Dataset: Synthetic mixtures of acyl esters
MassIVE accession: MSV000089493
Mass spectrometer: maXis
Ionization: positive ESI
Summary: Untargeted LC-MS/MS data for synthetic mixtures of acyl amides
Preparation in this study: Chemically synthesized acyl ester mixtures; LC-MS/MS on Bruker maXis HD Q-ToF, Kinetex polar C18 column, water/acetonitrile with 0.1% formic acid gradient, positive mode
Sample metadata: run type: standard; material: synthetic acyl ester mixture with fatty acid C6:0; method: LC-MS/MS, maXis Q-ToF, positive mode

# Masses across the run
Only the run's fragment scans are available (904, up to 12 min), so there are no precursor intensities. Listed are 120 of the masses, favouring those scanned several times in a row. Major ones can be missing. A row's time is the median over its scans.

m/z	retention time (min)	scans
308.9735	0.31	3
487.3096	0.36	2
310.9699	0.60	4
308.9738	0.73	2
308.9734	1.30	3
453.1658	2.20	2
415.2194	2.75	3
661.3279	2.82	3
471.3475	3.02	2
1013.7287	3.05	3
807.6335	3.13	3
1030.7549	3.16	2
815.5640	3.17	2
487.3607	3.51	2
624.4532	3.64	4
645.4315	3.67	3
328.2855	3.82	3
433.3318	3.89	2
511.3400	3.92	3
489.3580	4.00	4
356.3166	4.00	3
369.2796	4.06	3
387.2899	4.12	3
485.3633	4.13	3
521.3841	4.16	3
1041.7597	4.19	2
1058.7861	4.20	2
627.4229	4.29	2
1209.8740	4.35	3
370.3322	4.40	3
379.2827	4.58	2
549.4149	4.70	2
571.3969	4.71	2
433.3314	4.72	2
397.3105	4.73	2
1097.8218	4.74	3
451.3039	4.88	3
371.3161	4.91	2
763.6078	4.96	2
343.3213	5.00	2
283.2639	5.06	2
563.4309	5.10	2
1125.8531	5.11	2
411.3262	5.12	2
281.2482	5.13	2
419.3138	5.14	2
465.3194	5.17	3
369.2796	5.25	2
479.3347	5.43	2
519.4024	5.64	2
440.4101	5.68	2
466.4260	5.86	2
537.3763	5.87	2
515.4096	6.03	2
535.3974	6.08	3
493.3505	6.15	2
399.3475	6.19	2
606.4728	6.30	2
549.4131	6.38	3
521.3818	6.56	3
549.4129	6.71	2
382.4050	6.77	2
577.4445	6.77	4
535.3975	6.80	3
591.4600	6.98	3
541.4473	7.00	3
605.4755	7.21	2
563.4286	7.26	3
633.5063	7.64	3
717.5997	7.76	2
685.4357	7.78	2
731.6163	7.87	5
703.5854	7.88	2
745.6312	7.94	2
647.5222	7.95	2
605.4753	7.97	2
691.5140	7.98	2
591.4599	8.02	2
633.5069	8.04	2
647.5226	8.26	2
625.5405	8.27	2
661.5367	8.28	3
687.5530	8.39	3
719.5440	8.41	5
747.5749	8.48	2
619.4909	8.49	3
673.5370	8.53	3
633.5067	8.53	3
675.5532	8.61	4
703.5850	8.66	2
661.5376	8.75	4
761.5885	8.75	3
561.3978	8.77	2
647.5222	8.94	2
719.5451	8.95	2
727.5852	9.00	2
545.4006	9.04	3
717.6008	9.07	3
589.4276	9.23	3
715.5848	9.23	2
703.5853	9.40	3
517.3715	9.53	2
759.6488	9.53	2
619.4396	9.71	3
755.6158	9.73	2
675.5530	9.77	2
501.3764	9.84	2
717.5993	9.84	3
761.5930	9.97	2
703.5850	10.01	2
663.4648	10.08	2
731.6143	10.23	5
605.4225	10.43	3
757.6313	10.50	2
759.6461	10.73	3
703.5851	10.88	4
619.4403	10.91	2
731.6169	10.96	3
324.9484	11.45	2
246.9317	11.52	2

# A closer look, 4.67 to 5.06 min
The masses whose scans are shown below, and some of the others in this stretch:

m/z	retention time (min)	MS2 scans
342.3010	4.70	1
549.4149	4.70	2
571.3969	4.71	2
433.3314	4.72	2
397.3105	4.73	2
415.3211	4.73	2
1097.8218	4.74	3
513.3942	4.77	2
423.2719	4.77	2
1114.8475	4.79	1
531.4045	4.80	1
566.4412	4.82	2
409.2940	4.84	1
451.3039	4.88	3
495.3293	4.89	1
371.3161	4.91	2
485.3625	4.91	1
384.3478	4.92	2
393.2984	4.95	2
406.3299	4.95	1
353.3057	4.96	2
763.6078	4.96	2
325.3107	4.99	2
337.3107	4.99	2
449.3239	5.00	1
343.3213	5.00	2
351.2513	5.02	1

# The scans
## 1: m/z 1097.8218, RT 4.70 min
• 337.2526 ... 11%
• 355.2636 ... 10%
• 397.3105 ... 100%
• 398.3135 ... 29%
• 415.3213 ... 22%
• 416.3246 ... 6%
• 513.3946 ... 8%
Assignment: Ion C66H113O12+, likely [2M+H]+ of C33H56O6; structure open. Another ion of the same compound would help confirm this. Estimated probability 0.88.
Peaks:
  m/z 337.2526 C24H33O+
  m/z 355.2636 C24H35O2+
  m/z 397.3105 C27H41O2+
  m/z 415.3213 C27H43O3+
  m/z 513.3946 C33H53O4+

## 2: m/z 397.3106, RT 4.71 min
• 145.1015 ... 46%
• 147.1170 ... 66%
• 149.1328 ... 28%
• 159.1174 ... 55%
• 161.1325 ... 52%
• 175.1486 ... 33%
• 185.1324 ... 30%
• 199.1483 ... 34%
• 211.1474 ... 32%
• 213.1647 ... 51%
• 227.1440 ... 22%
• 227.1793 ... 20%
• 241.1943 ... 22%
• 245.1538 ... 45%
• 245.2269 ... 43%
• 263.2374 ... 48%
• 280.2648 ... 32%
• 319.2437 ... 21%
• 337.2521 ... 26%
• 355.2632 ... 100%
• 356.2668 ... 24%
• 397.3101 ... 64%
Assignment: Ion formula probably C27H41O2+. Estimated probability 0.82.
Peaks:
  m/z 145.1015 C11H13+
  m/z 147.1170 C11H15+
  m/z 149.1328 C11H17+
  m/z 159.1174 C12H15+
  m/z 161.1325 C12H17+
  m/z 175.1486 C13H19+
  m/z 185.1324 C14H17+
  m/z 199.1483 C15H19+
  m/z 211.1474 C16H19+
  m/z 227.1793 C17H23+
  m/z 241.1943 C18H25+
  m/z 245.1538 C16H21O2+
  m/z 245.2269 C18H29+
  m/z 263.2374 C18H31O+
  m/z 337.2521 C24H33O+ loss of C3H8O
  m/z 355.2632 C24H35O2+ loss of C3H6
  m/z 397.3101 precursor

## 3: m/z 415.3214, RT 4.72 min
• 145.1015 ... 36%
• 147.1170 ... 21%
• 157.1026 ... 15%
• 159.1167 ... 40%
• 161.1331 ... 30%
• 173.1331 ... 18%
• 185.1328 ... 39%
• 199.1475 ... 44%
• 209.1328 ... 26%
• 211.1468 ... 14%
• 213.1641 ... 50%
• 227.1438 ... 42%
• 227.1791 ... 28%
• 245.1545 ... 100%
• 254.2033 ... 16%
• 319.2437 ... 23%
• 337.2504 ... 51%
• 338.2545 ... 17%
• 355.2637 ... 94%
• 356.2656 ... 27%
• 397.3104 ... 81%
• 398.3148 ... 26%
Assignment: The ion is C27H43O3+. Estimated probability 1.00.
Peaks:
  m/z 145.1015 C11H13+
  m/z 147.1170 C11H15+
  m/z 159.1167 C12H15+
  m/z 161.1331 C12H17+
  m/z 173.1331 C13H17+
  m/z 185.1328 C14H17+
  m/z 199.1475 C15H19+
  m/z 209.1328 C16H17+
  m/z 211.1468 C16H19+
  m/z 213.1641 C16H21+
  m/z 227.1791 C17H23+
  m/z 254.2033 C19H26+•
  m/z 337.2504 C24H33O+
  m/z 355.2637 C24H35O2+ loss of C3H8O
  m/z 397.3104 C27H41O2+ loss of H2O

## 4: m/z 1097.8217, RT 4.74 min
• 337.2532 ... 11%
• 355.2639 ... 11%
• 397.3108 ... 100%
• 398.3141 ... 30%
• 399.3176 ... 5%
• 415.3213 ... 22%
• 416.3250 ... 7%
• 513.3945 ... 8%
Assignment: Ion C66H113O12+, likely [2M+H]+ of C33H56O6; structure open. Another ion of the same compound would help confirm this. Estimated probability 0.89.
Peaks:
  m/z 337.2532 C24H33O+
  m/z 355.2639 C24H35O2+
  m/z 397.3108 C27H41O2+
  m/z 415.3213 C27H43O3+
  m/z 513.3945 C33H53O4+

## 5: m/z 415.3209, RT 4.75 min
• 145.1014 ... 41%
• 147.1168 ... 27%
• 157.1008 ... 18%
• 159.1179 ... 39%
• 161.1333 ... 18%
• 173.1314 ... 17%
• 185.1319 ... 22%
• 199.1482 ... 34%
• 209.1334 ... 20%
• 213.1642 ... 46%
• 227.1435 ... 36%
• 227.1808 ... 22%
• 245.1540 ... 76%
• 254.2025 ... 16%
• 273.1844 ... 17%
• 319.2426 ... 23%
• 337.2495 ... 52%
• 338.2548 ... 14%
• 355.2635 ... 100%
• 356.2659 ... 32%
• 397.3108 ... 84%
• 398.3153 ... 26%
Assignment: The ion is C27H43O3+. Estimated probability 1.00.
Peaks:
  m/z 145.1014 C11H13+
  m/z 147.1168 C11H15+
  m/z 157.1008 C12H13+
  m/z 173.1314 C13H17+
  m/z 185.1319 C14H17+
  m/z 199.1482 C15H19+
  m/z 213.1642 C16H21+
  m/z 227.1435 C16H19O+
  m/z 245.1540 C16H21O2+
  m/z 254.2025 C19H26+•
  m/z 273.1844 C18H25O2+
  m/z 319.2426 C24H31+
  m/z 355.2635 C24H35O2+ loss of C3H8O
  m/z 397.3108 C27H41O2+ loss of H2O

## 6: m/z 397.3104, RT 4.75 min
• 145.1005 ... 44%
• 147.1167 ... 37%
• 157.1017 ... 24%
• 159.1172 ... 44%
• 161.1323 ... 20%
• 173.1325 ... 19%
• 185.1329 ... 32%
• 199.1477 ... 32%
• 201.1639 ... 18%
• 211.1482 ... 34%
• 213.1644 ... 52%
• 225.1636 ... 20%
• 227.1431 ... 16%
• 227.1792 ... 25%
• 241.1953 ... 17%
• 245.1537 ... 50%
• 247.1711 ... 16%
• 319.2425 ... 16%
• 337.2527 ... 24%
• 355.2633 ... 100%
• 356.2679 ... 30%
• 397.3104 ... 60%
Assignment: Ion formula probably C27H41O2+. Estimated probability 0.50.
Peaks:
  m/z 145.1005 C11H13+
  m/z 147.1167 C11H15+
  m/z 157.1017 C12H13+
  m/z 159.1172 C12H15+
  m/z 161.1323 C12H17+
  m/z 173.1325 C13H17+
  m/z 185.1329 C14H17+
  m/z 199.1477 C15H19+
  m/z 201.1639 C15H21+
  m/z 211.1482 C16H19+
  m/z 213.1644 C16H21+
  m/z 225.1636 C17H21+
  m/z 227.1431 C16H19O+
  m/z 227.1792 C17H23+
  m/z 241.1953 C18H25+
  m/z 245.1537 C16H21O2+
  m/z 319.2425 C24H31+
  m/z 337.2527 C24H33O+ loss of C3H8O
  m/z 355.2633 C24H35O2+ loss of C3H6
  m/z 397.3104 precursor

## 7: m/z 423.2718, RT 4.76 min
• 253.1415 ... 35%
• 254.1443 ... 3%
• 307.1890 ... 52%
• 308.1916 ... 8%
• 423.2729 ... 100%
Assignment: Ion formula probably C22H40NaO6+. A better scan would help confirm this.

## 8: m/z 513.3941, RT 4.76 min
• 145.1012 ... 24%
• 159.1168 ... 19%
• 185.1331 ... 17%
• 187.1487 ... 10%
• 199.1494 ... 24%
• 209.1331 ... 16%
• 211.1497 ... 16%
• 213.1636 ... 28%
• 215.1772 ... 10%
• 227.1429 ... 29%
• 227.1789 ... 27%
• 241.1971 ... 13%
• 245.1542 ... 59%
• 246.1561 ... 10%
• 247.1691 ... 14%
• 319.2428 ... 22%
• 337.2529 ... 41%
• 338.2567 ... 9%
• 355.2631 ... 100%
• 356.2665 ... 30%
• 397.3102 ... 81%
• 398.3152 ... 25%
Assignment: [M+H-2H2O]+ of C33H56O6; a weak lead is CCCCCCCCC(=O)OC1CCC2(C)C(C1)CC(O)C1C2CC(O)C2(C)C(C(C)CCC(=O)O)CCC12 or something close to it. Estimated probability 0.50.
Candidates for C33H56O6 [M+H-2H2O]+, with the chance of each:
  CCCCCCCCC(=O)OC1CCC2(C)C(C1)CC(O)C1C2CC(O)C2(C)C(C(C)CCC(=O)O)CCC12 19%
  CCC(C)C(=O)OC1CCC2(C)C(C1)CC(O)C1C2CC(O)C2(C)C(C(C)CCC(=O)OC(C)(C)C)CCC12 3%
  not listed 78%
Peaks:
  m/z 145.1012 C11H13+
  m/z 159.1168 C12H15+
  m/z 185.1331 C14H17+
  m/z 187.1487 C14H19+
  m/z 213.1636 C16H21+
  m/z 227.1429 C16H19O+
  m/z 227.1789 C17H23+
  m/z 245.1542 C16H21O2+
  m/z 247.1691 C16H23O2+
  m/z 337.2529 C24H33O+
  m/z 355.2631 C24H35O2+
  m/z 397.3102 C27H41O2+

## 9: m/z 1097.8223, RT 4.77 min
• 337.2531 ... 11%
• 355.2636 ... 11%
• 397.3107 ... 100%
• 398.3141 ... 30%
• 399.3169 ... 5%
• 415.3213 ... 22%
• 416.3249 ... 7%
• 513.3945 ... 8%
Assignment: Ion C66H113O12+, likely [2M+H]+ of C33H56O6; structure open. Another ion of the same compound would help confirm this. Estimated probability 0.90.
Peaks:
  m/z 337.2531 C24H33O+
  m/z 355.2636 C24H35O2+
  m/z 397.3107 C27H41O2+
  m/z 415.3213 C27H43O3+
  m/z 513.3945 C33H53O4+

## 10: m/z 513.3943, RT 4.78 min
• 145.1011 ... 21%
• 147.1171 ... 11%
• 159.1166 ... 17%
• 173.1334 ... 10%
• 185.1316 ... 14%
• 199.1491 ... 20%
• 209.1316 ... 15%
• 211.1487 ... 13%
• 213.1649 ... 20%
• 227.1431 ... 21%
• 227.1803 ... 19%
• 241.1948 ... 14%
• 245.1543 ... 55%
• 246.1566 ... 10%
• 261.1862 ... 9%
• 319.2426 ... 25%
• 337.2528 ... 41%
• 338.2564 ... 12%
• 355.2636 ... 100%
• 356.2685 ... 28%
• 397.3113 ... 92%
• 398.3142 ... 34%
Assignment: [M+H-2H2O]+ of C33H56O6; a weak lead is CCCCCCCCC(=O)OC1CCC2(C)C(C1)CC(O)C1C2CC(O)C2(C)C(C(C)CCC(=O)O)CCC12 or something close to it. Estimated probability 0.50.
Candidates for C33H56O6 [M+H-2H2O]+, with the chance of each:
  CCCCCCCCC(=O)OC1CCC2(C)C(C1)CC(O)C1C2CC(O)C2(C)C(C(C)CCC(=O)O)CCC12 19%
  CCC(C)C(=O)OC1CCC2(C)C(C1)CC(O)C1C2CC(O)C2(C)C(C(C)CCC(=O)OC(C)(C)C)CCC12 3%
  not listed 78%
Peaks:
  m/z 145.1011 C11H13+
  m/z 147.1171 C11H15+
  m/z 159.1166 C12H15+
  m/z 185.1316 C14H17+
  m/z 209.1316 C16H17+
  m/z 211.1487 C16H19+
  m/z 227.1431 C16H19O+
  m/z 241.1948 C18H25+
  m/z 245.1543 C16H21O2+
  m/z 337.2528 C24H33O+
  m/z 355.2636 C24H35O2+

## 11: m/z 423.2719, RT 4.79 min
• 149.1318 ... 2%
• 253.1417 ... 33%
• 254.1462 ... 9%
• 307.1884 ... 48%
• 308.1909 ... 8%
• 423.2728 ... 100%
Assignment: Ion formula probably C22H40NaO6+. Estimated probability 0.68.
Peaks:
  m/z 149.1318 C11H17+
  m/z 253.1417 C12H22NaO4+
  m/z 307.1884 C16H28NaO4+
  m/z 423.2728 precursor

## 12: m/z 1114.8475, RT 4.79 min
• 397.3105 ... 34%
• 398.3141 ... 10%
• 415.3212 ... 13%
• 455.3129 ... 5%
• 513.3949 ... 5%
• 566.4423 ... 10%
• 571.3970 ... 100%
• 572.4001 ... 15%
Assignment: Comes out with scan 1, and together they fit one molecule, C33H56O6, as [2M+H]+ there and [2M+NH4]+ here. So this ion is probably C66H116NO12+.

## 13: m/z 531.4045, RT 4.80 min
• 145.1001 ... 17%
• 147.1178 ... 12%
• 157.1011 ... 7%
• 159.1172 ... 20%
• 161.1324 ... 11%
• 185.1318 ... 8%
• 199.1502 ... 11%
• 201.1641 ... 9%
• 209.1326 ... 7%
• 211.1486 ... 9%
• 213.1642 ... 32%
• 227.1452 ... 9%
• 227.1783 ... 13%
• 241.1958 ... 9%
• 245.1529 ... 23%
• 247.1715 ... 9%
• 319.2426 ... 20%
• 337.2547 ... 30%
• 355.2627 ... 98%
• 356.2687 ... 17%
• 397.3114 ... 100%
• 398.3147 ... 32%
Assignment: Appears at about the same time as scan 8, and the two masses fit one molecule, C33H56O6, as [M+H-2H2O]+ there and [M+H-H2O]+ here. The ion is then C33H55O5+.

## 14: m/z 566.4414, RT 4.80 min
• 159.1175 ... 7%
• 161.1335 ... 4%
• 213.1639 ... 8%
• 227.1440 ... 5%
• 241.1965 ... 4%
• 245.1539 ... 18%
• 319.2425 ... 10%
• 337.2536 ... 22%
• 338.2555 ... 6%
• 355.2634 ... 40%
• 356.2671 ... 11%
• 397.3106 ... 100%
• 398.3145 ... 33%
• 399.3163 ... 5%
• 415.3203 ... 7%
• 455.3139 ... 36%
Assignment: Comes out with scan 8, and the two masses fit one molecule, C33H56O6, as [M+H-2H2O]+ there and [M+NH4]+ here. That would make the ion C33H60NO6+.

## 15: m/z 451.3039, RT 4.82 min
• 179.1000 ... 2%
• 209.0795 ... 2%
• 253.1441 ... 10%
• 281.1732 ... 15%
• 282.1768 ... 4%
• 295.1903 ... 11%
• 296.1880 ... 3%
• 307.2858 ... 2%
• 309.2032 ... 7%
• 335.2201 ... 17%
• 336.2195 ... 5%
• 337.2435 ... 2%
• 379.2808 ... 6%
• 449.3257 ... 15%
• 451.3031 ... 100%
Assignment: Ion formula probably C24H44NaO6+. A better scan would help confirm this. Estimated probability 0.85.
Candidates for C24H44O6 [M+Na]+, with the chance of each:
  Stearolac, CCCCCCCCCCCCCCCCCC(=O)OC(C)C(=O)OC(C)C(=O)O 17%
  Sorbitan monooleate, CCCCCCCCC=CCCCCCCCC(=O)OCC(O)C1OCC(O)C1O 6%
  not listed 77%
Peaks:
  m/z 209.0795 C11H13O4+
  m/z 253.1441 C14H21O4+
  m/z 281.1732 C16H25O4+
  m/z 295.1903 C17H27O4+
  m/z 309.2032 C16H30NaO4+
  m/z 335.2201 C18H32NaO4+
  m/z 379.2808 C21H40NaO4+ loss of C3H4O2
  m/z 451.3031 precursor

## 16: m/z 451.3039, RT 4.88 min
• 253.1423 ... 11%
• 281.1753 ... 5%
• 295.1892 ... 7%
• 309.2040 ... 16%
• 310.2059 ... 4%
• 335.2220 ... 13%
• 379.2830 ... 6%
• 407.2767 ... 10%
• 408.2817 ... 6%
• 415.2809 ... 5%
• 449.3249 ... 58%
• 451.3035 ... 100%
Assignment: The ion is C24H44NaO6+. A better scan would help confirm this.

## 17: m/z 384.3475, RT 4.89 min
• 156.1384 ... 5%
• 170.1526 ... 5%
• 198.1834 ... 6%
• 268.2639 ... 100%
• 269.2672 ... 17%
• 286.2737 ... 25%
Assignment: Ion C23H46NO3+, likely [M+H]+ of C23H45NO3; structure open. Estimated probability 0.92.
Peaks:
  m/z 156.1384 C9H18NO+
  m/z 268.2639 C17H34NO+
  m/z 286.2737 C17H36NO2+ loss of C6H10O

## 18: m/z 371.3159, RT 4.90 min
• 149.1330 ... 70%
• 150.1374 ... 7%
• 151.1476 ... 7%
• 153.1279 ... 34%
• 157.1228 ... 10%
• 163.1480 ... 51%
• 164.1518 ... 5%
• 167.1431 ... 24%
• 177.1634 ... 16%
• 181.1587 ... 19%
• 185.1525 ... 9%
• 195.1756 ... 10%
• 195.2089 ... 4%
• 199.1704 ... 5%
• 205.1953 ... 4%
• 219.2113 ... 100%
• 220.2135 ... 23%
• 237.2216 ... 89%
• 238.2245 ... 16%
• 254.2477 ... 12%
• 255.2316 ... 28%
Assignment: The ion is C22H43O4+. Estimated probability 1.00. Class: Fatty Acyls.
Peaks:
  m/z 149.1330 C11H17+
  m/z 151.1476 C11H19+
  m/z 153.1279 C10H17O+
  m/z 157.1228 C9H17O2+
  m/z 163.1480 C12H19+
  m/z 167.1431 C11H19O+
  m/z 177.1634 C13H21+
  m/z 181.1587 C12H21O+
  m/z 185.1525 C11H21O2+
  m/z 237.2216 C16H29O+
  m/z 255.2316 C16H31O2+

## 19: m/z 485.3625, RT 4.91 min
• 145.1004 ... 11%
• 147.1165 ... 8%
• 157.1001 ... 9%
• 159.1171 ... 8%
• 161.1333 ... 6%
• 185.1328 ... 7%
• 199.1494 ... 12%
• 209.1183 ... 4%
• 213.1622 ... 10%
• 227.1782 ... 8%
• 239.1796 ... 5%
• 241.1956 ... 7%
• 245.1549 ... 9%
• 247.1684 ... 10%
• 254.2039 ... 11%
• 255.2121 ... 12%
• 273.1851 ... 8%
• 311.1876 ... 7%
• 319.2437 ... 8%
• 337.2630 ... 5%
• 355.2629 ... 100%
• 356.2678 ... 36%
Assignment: Ion formula probably C31H49O4+. Another ion of the same compound would help confirm this. Estimated probability 0.71.
Peaks:
  m/z 145.1004 C11H13+
  m/z 147.1165 C11H15+
  m/z 157.1001 C12H13+
  m/z 159.1171 C12H15+
  m/z 185.1328 C14H17+
  m/z 227.1782 C17H23+
  m/z 239.1796 C18H23+
  m/z 241.1956 C18H25+
  m/z 247.1684 C16H23O2+
  m/z 273.1851 C18H25O2+
  m/z 355.2629 C24H35O2+

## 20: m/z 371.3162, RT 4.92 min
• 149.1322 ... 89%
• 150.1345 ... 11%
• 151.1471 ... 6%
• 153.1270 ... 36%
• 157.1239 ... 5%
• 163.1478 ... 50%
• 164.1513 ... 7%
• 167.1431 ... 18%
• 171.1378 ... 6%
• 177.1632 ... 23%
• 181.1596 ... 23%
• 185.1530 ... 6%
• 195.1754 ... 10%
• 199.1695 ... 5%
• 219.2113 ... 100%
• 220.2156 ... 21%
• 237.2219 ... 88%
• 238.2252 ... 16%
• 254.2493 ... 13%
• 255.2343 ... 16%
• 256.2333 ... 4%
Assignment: The ion is C22H43O4+. Estimated probability 1.00. Class: Fatty Acyls.
Peaks:
  m/z 149.1322 C11H17+
  m/z 151.1471 C11H19+
  m/z 153.1270 C10H17O+
  m/z 163.1478 C12H19+
  m/z 167.1431 C11H19O+
  m/z 171.1378 C10H19O2+
  m/z 177.1632 C13H21+
  m/z 185.1530 C11H21O2+
  m/z 199.1695 C12H23O2+
  m/z 237.2219 C16H29O+

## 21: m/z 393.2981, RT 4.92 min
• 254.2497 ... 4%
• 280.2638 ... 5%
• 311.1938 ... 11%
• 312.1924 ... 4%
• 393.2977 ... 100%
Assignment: The ion is C22H42NaO4+. Another ion of the same compound would help confirm this.

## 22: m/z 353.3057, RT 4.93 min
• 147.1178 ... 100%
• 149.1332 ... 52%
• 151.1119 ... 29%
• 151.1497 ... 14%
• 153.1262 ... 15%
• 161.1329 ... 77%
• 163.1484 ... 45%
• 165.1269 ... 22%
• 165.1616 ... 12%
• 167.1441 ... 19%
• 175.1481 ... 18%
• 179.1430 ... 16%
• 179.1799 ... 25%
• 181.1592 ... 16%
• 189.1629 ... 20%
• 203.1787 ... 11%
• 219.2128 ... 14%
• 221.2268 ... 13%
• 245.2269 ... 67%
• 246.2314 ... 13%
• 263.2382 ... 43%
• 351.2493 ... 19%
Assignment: Ion C22H41O3+, likely [M+H]+ of C22H40O3; structure open.

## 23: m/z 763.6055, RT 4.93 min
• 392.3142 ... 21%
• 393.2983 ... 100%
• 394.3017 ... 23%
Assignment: Likely 2-hydroxy myristic acid-C8:0, CCCCCCCCCCCC(CC(=O)O)OC(=O)CCCCCCC or a close isomer (C22H42O4, [2M+Na]+). Another ion of the same compound would help confirm this. Estimated probability 0.85.

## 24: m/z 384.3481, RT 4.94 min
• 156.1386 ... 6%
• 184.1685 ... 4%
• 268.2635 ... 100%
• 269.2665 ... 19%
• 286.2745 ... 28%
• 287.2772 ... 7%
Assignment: Ion C23H46NO3+, likely [M+H]+ of C23H45NO3; structure open. Estimated probability 0.92.
Peaks:
  m/z 156.1386 C9H18NO+
  m/z 184.1685 C11H22NO+
  m/z 268.2635 C17H34NO+
  m/z 286.2745 C17H36NO2+ loss of C6H10O

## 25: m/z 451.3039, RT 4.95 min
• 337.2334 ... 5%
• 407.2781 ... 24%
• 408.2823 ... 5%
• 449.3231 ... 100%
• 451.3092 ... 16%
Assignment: Ion formula probably C24H44NaO6+. A better scan would help confirm this. Much of the strong signal is not assigned to this ion.

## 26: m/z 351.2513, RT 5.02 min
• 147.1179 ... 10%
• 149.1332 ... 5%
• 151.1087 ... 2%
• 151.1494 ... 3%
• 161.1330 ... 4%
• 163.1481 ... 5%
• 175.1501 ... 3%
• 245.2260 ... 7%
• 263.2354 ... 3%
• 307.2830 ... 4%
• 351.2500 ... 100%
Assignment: Ion formula probably C19H36NaO4+. Another ion of the same compound would help confirm this.

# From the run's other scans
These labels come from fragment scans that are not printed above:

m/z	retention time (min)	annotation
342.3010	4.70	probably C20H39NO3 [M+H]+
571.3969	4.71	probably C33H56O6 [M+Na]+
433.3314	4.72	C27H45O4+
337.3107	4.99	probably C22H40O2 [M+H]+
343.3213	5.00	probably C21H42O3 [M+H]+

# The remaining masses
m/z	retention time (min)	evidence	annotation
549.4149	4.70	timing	probably [M+H]+ of the molecule that gives 513.3942 (C33H56O6)
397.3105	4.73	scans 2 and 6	tentatively C27H41O2+
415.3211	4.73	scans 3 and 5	C27H43O3+
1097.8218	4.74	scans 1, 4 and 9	probably C33H56O6 [2M+H]+
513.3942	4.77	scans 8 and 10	tentatively CCCCCCCCC(=O)OC1CCC2(C)C(C1)CC(O)C1C2CC(O)C2(C)C(C(C)CCC(=O)O)CCC12 or an isomer, C33H56O6 [M+H-2H2O]+
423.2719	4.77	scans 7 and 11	tentatively C22H40NaO6+
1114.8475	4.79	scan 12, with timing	probably [2M+NH4]+ of the molecule that gives 571.3969 (C33H56O6)
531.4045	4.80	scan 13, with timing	probably [M+H-H2O]+ of the molecule that gives 513.3942 (C33H56O6)
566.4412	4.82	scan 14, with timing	probably [M+NH4]+ of the molecule that gives 513.3942 (C33H56O6)
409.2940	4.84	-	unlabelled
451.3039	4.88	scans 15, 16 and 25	tentatively C24H44NaO6+
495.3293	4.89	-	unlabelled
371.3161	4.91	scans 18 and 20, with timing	probably [M+H]+ of the molecule that gives 763.6078 (likely 2-hydroxy myristic acid-C8:0 or an isomer)
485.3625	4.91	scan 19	tentatively C31H49O4+
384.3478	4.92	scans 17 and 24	probably C23H45NO3 [M+H]+
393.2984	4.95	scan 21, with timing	probably [M+Na]+ of the molecule that gives 763.6078 (likely 2-hydroxy myristic acid-C8:0 or an isomer)
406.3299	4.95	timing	probably [M+Na]+ of the molecule that gives 384.3478 (C23H45NO3)
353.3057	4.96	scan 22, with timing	probably [M+H-H2O]+ of the molecule that gives 763.6078 (likely 2-hydroxy myristic acid-C8:0 or an isomer)
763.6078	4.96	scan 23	likely 2-hydroxy myristic acid-C8:0 or an isomer, C22H42O4 [2M+Na]+
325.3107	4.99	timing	probably [M+H-H2O]+ of the molecule that gives 343.3213 (C21H42O3)
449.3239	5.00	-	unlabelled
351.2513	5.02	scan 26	tentatively C19H36NaO4+

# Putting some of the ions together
- At 4.71 min, 2 masses probably come from one molecule, C33H56O6: 571.3969 [M+Na]+ and 1114.8475 [2M+NH4]+.
- At 4.77 min, 4 masses probably come from one molecule, tentatively CCCCCCCCC(=O)OC1CCC2(C)C(C1)CC(O)C1C2CC(O)C2(C)C(C(C)CCC(=O)O)CCC12 or an isomer (C33H56O6): 513.3942 [M+H-2H2O]+, 549.4149 [M+H]+, 566.4412 [M+NH4]+ and 531.4045 [M+H-H2O]+.
- At 4.92 min, 2 masses probably come from one molecule, C23H45NO3: 384.3478 [M+H]+ and 406.3299 [M+Na]+.
- At 4.96 min, 4 masses probably come from one molecule, likely 2-hydroxy myristic acid-C8:0 or an isomer (C22H42O4): 763.6078 [2M+Na]+, 371.3161 [M+H]+, 393.2984 [M+Na]+ and 353.3057 [M+H-H2O]+.
- At 5.00 min, 2 masses probably come from one molecule, C21H42O3: 343.3213 [M+H]+ and 325.3107 [M+H-H2O]+.